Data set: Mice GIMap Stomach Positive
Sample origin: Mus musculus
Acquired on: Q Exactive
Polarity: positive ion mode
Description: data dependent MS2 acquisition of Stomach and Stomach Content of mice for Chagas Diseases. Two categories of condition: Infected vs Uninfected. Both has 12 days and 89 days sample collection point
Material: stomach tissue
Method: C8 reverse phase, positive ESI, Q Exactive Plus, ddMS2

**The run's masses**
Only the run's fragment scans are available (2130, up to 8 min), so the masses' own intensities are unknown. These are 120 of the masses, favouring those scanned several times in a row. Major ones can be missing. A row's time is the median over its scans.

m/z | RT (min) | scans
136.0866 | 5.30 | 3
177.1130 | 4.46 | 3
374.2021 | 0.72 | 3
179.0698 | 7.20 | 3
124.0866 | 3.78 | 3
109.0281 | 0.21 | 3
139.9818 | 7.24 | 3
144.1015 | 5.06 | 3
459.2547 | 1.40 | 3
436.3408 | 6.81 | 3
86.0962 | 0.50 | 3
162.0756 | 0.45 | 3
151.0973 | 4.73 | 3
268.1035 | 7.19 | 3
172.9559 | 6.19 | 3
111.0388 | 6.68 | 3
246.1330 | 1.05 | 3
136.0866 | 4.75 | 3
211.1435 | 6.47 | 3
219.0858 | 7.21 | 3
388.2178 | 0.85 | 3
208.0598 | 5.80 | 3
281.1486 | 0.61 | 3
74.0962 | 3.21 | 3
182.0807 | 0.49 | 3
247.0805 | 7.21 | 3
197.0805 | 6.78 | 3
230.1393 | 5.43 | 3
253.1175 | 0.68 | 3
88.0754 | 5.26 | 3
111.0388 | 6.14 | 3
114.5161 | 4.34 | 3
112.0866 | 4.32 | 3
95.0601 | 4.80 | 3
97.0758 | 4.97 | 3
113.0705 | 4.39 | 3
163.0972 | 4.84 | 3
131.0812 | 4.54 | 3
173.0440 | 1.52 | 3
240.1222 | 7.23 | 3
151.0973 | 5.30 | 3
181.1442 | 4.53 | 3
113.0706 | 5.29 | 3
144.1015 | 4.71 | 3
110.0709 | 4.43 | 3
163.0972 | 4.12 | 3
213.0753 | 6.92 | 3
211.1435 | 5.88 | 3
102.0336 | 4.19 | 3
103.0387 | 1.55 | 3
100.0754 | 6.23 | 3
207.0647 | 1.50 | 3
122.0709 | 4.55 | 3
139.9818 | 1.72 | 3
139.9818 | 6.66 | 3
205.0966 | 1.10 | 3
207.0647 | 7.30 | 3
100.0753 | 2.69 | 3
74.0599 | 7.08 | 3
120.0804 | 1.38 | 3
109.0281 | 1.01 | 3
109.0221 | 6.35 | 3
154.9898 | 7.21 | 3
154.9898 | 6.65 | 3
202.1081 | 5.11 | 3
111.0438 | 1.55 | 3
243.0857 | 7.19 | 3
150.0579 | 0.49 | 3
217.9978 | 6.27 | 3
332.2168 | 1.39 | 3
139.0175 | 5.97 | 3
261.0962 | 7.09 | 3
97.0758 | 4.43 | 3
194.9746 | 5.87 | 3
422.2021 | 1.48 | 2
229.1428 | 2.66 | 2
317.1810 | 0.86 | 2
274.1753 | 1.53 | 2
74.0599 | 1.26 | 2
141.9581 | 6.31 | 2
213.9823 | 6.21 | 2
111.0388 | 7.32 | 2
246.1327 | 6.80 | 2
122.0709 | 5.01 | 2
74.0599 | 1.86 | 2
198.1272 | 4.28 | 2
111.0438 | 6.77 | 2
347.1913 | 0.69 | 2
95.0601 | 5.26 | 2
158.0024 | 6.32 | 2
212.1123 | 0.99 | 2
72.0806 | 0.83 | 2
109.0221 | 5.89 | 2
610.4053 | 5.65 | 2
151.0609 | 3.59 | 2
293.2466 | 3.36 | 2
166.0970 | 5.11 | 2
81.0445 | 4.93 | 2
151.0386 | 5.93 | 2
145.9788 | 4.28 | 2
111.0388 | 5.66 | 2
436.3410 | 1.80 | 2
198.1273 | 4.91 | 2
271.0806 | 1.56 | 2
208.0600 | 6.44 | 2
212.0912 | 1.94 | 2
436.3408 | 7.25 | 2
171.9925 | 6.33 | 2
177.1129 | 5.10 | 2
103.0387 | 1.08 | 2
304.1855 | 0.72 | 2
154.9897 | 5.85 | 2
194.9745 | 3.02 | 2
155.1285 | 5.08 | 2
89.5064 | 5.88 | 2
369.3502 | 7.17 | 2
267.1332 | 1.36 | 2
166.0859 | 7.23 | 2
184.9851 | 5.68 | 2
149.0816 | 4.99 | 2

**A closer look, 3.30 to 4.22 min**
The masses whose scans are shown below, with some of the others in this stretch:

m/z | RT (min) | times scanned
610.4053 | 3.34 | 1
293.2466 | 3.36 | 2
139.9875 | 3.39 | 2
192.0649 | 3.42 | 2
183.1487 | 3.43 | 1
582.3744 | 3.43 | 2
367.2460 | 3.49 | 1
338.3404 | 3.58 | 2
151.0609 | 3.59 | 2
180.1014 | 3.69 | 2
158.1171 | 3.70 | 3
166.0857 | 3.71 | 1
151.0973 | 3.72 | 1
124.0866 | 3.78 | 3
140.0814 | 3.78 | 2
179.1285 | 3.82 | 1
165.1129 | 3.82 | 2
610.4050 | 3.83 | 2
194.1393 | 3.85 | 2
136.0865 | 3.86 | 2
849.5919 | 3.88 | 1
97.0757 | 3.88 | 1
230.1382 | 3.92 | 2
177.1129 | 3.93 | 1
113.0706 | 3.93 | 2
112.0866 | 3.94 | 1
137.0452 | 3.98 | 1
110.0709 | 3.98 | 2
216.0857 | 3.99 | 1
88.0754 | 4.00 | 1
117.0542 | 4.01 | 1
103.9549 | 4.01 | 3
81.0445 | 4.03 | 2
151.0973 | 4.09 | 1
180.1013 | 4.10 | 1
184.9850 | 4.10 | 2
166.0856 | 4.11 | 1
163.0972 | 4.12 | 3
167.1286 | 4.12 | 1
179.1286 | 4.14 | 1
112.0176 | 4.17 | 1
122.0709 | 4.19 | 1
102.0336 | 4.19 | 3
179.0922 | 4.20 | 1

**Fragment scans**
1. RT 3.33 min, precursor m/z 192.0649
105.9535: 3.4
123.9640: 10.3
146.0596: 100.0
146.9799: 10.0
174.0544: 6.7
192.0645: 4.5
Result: Ion C10H10NO3+, likely [M+H]+ of C10H9NO3; structure open.
Structure candidates for C10H9NO3 [M+H]+, most likely first:
0.30 (2-oxo-2,3-dihydro-1H-indol-3-yl)acetic acid, O=C(O)CC1C(O)=Nc2ccccc21
0.03 5-hydroxyindole-3-acetic acid, O=C(O)Cc1c[nH]c2ccc(O)cc12
0.67 other
Assigned peaks:
192.0645 C10H10NO3+ (precursor)
174.0544 C10H8NO2+
146.0596 C9H8NO+

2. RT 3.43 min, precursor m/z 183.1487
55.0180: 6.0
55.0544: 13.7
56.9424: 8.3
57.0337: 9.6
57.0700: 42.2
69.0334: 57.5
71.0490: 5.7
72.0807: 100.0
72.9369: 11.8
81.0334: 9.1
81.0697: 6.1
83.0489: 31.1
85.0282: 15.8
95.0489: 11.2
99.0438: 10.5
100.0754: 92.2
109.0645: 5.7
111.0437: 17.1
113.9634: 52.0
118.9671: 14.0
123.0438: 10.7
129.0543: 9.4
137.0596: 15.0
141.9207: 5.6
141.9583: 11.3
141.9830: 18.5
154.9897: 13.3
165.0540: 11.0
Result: Composition C10H19N2O+; not identified further.
Assigned peaks:
109.0645 C7H9O+
100.0754 C5H10NO+
95.0489 C6H7O+
83.0489 C5H7O+
81.0697 C6H9+
81.0334 C5H5O+
72.0807 C4H10N+
71.0490 C4H7O+
69.0334 C4H5O+
57.0700 C4H9+
57.0337 C3H5O+
55.0544 C4H7+
55.0180 C3H3O+

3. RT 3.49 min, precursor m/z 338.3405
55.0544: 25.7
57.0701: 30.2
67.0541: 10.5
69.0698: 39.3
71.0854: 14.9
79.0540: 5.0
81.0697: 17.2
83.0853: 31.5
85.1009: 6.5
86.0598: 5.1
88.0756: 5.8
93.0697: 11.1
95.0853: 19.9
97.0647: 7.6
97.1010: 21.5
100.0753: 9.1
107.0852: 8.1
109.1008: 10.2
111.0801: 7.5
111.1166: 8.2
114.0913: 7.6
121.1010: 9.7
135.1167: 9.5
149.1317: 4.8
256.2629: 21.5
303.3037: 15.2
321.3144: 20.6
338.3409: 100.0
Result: Lipid FA 22:1 amide (C22H43NO, [M+H]+), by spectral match. Double-bond position and branching are not determined. (fatty acid amide).
Assigned peaks:
338.3409 C22H44NO+ (precursor)
321.3144 C22H41O+
303.3037 C22H39+
149.1317 C11H17+
135.1167 C10H15+
121.1010 C9H13+
114.0913 C6H12NO+
111.1166 C8H15+
111.0801 C7H11O+
109.1008 C8H13+
107.0852 C8H11+
100.0753 C5H10NO+
97.1010 C7H13+
97.0647 C6H9O+
95.0853 C7H11+
93.0697 C7H9+
86.0598 C4H8NO+
85.1009 C6H13+
83.0853 C6H11+
81.0697 C6H9+
79.0540 C6H7+
71.0854 C5H11+
69.0698 C5H9+
67.0541 C5H7+
57.0701 C4H9+
55.0544 C4H7+

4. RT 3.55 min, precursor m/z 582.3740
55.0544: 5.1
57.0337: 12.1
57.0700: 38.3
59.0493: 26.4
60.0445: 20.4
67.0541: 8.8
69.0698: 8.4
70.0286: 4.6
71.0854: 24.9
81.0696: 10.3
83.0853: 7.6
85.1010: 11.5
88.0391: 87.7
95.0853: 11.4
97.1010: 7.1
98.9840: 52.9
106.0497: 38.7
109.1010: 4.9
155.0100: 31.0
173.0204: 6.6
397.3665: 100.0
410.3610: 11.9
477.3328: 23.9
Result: Lipid LPS 22:0 (C28H56NO9P, [M+H]+); chains and positions are not fixed.
Assigned peaks:
477.3328 C25H50O6P+
410.3610 C25H48NO3+
397.3665 C25H49O3+
173.0204 C3H10O6P+
155.0100 C3H8O5P+
109.1010 C8H13+
106.0497 C3H8NO3+
98.9840 H4O4P+
97.1010 C7H13+
95.0853 C7H11+
88.0391 C3H6NO2+
85.1010 C6H13+
83.0853 C6H11+
81.0696 C6H9+
71.0854 C5H11+
70.0286 C3H4NO+
69.0698 C5H9+
67.0541 C5H7+
60.0445 C2H6NO+
59.0493 C3H7O+
57.0700 C4H9+
57.0337 C3H5O+
55.0544 C4H7+

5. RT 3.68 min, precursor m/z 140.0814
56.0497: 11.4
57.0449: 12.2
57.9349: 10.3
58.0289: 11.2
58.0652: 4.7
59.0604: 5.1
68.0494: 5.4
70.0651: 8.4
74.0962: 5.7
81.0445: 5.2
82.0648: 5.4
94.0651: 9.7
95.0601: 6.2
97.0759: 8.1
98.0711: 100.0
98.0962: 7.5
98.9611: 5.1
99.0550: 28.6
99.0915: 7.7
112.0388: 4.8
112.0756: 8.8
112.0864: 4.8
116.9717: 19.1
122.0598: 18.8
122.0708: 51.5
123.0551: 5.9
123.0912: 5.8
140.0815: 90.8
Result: Ion C6H10N3O+, likely [M+H]+ of C6H9N3O; structure open.
Assigned peaks:
140.0815 C6H10N3O+ (precursor)
123.0551 C6H7N2O+
122.0708 C6H8N3+
112.0864 C5H10N3+
99.0550 C4H7N2O+
98.0711 C4H8N3+
97.0759 C5H9N2+
95.0601 C5H7N2+
82.0648 C5H8N+
81.0445 C4H5N2+
70.0651 C4H8N+
68.0494 C4H6N+
59.0604 C2H7N2+
58.0652 C3H8N+
58.0289 C2H4NO+
57.0449 C2H5N2+
56.0497 C3H6N+

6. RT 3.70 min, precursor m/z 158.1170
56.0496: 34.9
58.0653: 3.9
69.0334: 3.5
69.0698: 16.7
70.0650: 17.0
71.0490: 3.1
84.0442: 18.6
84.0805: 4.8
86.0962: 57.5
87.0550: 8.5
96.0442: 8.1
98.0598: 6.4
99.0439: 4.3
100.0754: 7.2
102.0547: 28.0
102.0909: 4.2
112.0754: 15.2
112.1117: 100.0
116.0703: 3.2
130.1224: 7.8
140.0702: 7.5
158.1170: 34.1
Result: Ion C8H16NO2+, likely [M+H]+ of C8H15NO2; structure open. Class: Carboxylic acids and derivatives.
Structure candidates for C8H15NO2 [M+H]+, most likely first:
0.13 2-(ethenylamino)-4-methylpentanoic acid, C=CNC(CC(C)C)C(=O)O
0.04 2-methyl-4-(2-methylpropyl)-1,3-oxazolidin-5-one, CC(C)CC1NC(C)OC1=O
0.83 other
Assigned peaks:
158.1170 C8H16NO2+ (precursor)
130.1224 C7H16NO+
112.1117 C7H14N+
112.0754 C6H10NO+
102.0909 C5H12NO+
102.0547 C4H8NO2+
100.0754 C5H10NO+
99.0439 C5H7O2+
98.0598 C5H8NO+
96.0442 C5H6NO+
86.0962 C5H12N+
84.0805 C5H10N+
84.0442 C4H6NO+
70.0650 C4H8N+
69.0698 C5H9+
56.0496 C3H6N+

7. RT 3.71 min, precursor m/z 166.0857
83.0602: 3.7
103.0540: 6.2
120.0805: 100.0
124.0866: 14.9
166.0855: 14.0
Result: C9H11NO2, [M+H]+: Phenylalanine or an isomer (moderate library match). C(N)(Cc1ccccc1)C(=O)O. Compound class: Organic acids and derivatives / Carboxylic acids and derivatives.
Assigned peaks:
166.0855 C9H12NO2+ (precursor)
120.0805 C8H10N+
103.0540 C8H7+

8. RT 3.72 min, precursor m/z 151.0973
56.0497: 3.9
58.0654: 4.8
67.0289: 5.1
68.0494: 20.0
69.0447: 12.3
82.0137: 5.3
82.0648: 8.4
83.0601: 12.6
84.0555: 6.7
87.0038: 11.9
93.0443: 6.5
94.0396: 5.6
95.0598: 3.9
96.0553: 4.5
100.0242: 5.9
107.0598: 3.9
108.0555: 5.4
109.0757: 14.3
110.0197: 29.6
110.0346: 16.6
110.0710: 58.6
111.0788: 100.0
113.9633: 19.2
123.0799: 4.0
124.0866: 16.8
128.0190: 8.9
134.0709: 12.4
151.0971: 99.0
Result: Composition C7H11N4+; not identified further.
Assigned peaks:
151.0971 C7H11N4+ (precursor)
134.0709 C7H8N3+
124.0866 C6H10N3+
110.0710 C5H8N3+
109.0757 C6H9N2+
108.0555 C5H6N3+
96.0553 C4H6N3+
94.0396 C4H4N3+
93.0443 C5H5N2+
84.0555 C3H6N3+
83.0601 C4H7N2+
82.0648 C5H8N+
69.0447 C3H5N2+
68.0494 C4H6N+
67.0289 C3H3N2+
58.0654 C3H8N+

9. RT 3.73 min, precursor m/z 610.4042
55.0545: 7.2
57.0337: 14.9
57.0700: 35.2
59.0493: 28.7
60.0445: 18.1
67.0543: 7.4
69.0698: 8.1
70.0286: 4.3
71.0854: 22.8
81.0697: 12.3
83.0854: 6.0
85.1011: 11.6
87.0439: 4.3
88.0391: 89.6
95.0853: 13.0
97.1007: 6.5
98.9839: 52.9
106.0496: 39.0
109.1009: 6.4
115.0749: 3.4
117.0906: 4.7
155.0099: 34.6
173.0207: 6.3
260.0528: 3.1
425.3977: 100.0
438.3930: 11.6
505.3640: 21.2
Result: Lipid LPS 24:0 (C30H60NO9P, [M+H]+); chains and positions are not fixed.
Assigned peaks:
505.3640 C27H54O6P+
438.3930 C27H52NO3+
425.3977 C27H53O3+
173.0207 C3H10O6P+
155.0099 C3H8O5P+
117.0906 C6H13O2+
109.1009 C8H13+
106.0496 C3H8NO3+
98.9839 H4O4P+
97.1007 C7H13+
95.0853 C7H11+
88.0391 C3H6NO2+
87.0439 C4H7O2+
85.1011 C6H13+
83.0854 C6H11+
81.0697 C6H9+
71.0854 C5H11+
70.0286 C3H4NO+
69.0698 C5H9+
67.0543 C5H7+
60.0445 C2H6NO+
59.0493 C3H7O+
57.0700 C4H9+
57.0337 C3H5O+
55.0545 C4H7+

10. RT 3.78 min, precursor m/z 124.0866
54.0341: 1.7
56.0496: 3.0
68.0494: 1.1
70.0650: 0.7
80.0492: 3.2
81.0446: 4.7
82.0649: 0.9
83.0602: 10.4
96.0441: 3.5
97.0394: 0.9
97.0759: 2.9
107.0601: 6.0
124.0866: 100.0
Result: Composition C6H10N3+; not identified further.
Assigned peaks:
124.0866 C6H10N3+ (precursor)
107.0601 C6H7N2+
97.0759 C5H9N2+
83.0602 C4H7N2+
82.0649 C5H8N+
81.0446 C4H5N2+
80.0492 C5H6N+
70.0650 C4H8N+
68.0494 C4H6N+
56.0496 C3H6N+
54.0341 C3H4N+

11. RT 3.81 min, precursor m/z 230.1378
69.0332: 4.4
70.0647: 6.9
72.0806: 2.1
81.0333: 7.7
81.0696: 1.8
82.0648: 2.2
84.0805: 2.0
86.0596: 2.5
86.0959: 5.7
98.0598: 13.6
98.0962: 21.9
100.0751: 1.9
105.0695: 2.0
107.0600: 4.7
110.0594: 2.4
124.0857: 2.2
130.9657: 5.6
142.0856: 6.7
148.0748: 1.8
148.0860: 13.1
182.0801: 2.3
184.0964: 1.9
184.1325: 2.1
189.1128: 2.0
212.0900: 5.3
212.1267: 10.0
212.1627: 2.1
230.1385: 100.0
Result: Composition C11H20NO4+; not identified further.
Assigned peaks:
230.1385 C11H20NO4+ (precursor)
212.1267 C11H18NO3+
184.1325 C10H18NO2+
184.0964 C9H14NO3+
182.0801 C9H12NO3+
148.0748 C9H10NO+
142.0856 C7H12NO2+
110.0594 C6H8NO+
105.0695 C8H9+
100.0751 C5H10NO+
98.0962 C6H12N+
98.0598 C5H8NO+
86.0959 C5H12N+
86.0596 C4H8NO+
84.0805 C5H10N+
82.0648 C5H8N+
81.0696 C6H9+
81.0333 C5H5O+
72.0806 C4H10N+
70.0647 C4H8N+
69.0332 C4H5O+

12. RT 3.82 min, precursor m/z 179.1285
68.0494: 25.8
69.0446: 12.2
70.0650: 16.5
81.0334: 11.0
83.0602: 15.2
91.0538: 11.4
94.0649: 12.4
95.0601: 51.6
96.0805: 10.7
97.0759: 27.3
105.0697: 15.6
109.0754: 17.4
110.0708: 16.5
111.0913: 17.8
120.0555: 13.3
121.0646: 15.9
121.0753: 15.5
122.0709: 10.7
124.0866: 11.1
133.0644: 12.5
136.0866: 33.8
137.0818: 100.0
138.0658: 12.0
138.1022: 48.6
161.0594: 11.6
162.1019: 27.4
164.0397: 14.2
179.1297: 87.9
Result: Composition C9H15N4+; not identified further.
Assigned peaks:
179.1297 C9H15N4+ (precursor)
162.1019 C9H12N3+
138.1022 C7H12N3+
137.0818 C6H9N4+
136.0866 C7H10N3+
124.0866 C6H10N3+
122.0709 C6H8N3+
121.0753 C7H9N2+
120.0555 C6H6N3+
111.0913 C6H11N2+
110.0708 C5H8N3+
109.0754 C6H9N2+
97.0759 C5H9N2+
96.0805 C6H10N+
95.0601 C5H7N2+
94.0649 C6H8N+
91.0538 C7H7+
83.0602 C4H7N2+
70.0650 C4H8N+
69.0446 C3H5N2+
68.0494 C4H6N+

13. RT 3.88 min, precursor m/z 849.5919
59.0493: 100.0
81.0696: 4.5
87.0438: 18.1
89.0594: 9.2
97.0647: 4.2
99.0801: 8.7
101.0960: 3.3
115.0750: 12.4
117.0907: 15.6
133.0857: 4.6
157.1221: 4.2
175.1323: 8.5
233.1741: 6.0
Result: By mass alone: 117.0907 C6H13O2+, 115.0750 C6H11O2+, 99.0801 C6H11O+, 89.0594 C4H9O2+, 87.0438 C4H7O2+, 59.0493 C3H7O+.

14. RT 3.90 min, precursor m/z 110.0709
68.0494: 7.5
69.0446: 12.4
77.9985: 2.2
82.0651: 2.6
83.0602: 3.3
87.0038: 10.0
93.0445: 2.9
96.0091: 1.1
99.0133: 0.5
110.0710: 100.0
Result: Composition C5H8N3+; not identified further.
Assigned peaks:
110.0710 C5H8N3+ (precursor)
93.0445 C5H5N2+
83.0602 C4H7N2+
69.0446 C3H5N2+
68.0494 C4H6N+

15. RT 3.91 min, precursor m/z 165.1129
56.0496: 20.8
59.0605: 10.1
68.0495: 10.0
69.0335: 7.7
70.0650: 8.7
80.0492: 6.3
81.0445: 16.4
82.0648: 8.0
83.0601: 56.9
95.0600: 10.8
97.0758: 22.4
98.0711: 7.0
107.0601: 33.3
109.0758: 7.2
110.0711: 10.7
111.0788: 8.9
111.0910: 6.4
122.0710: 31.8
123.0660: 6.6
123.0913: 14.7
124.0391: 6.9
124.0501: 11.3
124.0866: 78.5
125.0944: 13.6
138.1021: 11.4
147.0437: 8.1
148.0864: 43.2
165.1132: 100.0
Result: Composition C8H13N4+; not identified further.
Assigned peaks:
165.1132 C8H13N4+ (precursor)
148.0864 C8H10N3+
138.1021 C7H12N3+
124.0866 C6H10N3+
123.0913 C7H11N2+
123.0660 C5H7N4+
122.0710 C6H8N3+
111.0910 C6H11N2+
110.0711 C5H8N3+
109.0758 C6H9N2+
107.0601 C6H7N2+
98.0711 C4H8N3+
97.0758 C5H9N2+
95.0600 C5H7N2+
83.0601 C4H7N2+
82.0648 C5H8N+
81.0445 C4H5N2+
80.0492 C5H6N+
70.0650 C4H8N+
68.0495 C4H6N+
59.0605 C2H7N2+
56.0496 C3H6N+

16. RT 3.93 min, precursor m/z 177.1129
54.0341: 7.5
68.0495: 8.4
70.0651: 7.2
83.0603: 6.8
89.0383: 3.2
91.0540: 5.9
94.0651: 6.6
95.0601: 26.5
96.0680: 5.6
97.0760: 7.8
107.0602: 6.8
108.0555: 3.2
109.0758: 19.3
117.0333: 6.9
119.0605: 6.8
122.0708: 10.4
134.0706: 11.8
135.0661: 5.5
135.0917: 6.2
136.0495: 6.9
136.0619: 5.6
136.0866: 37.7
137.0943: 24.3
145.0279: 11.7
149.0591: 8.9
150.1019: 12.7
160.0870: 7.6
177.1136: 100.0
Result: Composition C9H13N4+; not identified further.
Assigned peaks:
177.1136 C9H13N4+ (precursor)
160.0870 C9H10N3+
150.1019 C8H12N3+
137.0943 C7H11N3+•
136.0866 C7H10N3+
135.0917 C8H11N2+
135.0661 C6H7N4+
134.0706 C7H8N3+
122.0708 C6H8N3+
119.0605 C7H7N2+
109.0758 C6H9N2+
108.0555 C5H6N3+
107.0602 C6H7N2+
97.0760 C5H9N2+
95.0601 C5H7N2+
94.0651 C6H8N+
91.0540 C7H7+
89.0383 C7H5+
83.0603 C4H7N2+
70.0651 C4H8N+
68.0495 C4H6N+
54.0341 C3H4N+

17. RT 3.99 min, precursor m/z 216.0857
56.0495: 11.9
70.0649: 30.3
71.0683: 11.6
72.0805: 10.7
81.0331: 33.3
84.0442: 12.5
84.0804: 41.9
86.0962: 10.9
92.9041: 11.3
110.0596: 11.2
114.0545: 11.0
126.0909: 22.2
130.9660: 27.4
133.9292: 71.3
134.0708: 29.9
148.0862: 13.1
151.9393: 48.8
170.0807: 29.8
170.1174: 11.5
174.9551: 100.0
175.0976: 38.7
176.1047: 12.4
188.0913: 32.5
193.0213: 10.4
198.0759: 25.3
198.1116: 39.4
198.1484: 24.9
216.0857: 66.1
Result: Tentative composition C9H14NO5+. The call may need more than this one scan.

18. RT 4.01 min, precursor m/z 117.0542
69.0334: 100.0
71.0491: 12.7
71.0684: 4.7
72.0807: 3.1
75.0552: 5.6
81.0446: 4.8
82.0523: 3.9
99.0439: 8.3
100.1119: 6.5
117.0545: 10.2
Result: Ion C5H9O3+, likely [M+H]+ of C5H8O3; structure open.
Structure candidates, most likely first:
0.05 3,7-dioxabicyclo[4.1.0]heptan-5-ol, OC1COCC2OC12 as [M+H]+
0.04 2,5-Anhydro-xylitol, OCC1OCC(O)C1O as [M+H-H2O]+
0.04 2-(hydroxymethyl)-2,3-dihydrofuran-3-ol, OCC1OC=CC1O as [M+H]+
0.03 2,6-dioxabicyclo[3.2.0]heptan-4-ol, OC1COC2COC12 as [M+H]+
0.84 other
Assigned peaks:
117.0545 C5H9O3+ (precursor)
99.0439 C5H7O2+
71.0491 C4H7O+
69.0334 C4H5O+

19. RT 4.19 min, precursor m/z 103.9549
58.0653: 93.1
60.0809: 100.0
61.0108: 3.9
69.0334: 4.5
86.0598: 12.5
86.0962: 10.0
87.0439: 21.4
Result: Unassigned.

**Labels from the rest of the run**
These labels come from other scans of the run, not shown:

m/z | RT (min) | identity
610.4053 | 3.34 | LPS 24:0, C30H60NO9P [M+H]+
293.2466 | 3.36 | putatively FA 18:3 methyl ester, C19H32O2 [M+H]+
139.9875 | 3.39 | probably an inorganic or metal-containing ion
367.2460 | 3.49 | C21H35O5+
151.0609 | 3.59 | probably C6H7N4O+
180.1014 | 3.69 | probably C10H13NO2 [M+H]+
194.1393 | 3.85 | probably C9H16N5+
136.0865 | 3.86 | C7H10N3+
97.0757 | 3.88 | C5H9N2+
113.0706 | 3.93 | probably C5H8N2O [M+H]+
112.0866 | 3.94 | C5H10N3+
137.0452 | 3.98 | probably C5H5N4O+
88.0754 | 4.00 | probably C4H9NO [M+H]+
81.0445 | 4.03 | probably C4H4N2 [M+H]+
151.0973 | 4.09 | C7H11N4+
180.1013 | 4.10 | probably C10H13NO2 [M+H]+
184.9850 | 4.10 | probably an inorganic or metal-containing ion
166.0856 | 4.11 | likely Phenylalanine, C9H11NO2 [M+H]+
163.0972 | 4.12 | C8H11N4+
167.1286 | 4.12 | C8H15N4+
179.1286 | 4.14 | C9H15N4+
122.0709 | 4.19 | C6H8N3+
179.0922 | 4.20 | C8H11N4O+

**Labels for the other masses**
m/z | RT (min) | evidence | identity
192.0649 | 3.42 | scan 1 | probably C10H9NO3 [M+H]+
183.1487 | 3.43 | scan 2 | C10H19N2O+
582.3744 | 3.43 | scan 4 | LPS 22:0, C28H56NO9P [M+H]+
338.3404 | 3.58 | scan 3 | putatively FA 22:1 amide, C22H43NO [M+H]+, usually a lab contaminant
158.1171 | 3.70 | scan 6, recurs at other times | probably C8H15NO2 [M+H]+ (perhaps background, or a peak's tail)
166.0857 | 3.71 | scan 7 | tentatively Phenylalanine or an isomer, C9H11NO2 [M+H]+
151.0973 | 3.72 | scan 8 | C7H11N4+
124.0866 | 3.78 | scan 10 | C6H10N3+
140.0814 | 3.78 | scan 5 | probably C6H9N3O [M+H]+
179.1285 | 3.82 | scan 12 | C9H15N4+
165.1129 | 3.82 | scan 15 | C8H13N4+
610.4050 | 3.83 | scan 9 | LPS 24:0, C30H60NO9P [M+H]+
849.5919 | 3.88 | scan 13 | unknown
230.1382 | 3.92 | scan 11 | C11H20NO4+
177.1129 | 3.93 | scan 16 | C9H13N4+
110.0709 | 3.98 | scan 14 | C5H8N3+
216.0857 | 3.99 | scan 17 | tentatively C9H14NO5+
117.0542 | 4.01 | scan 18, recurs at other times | probably C5H8O3 [M+H]+ (perhaps background, or a peak's tail)
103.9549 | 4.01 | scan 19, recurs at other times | unknown (perhaps background, or a peak's tail)
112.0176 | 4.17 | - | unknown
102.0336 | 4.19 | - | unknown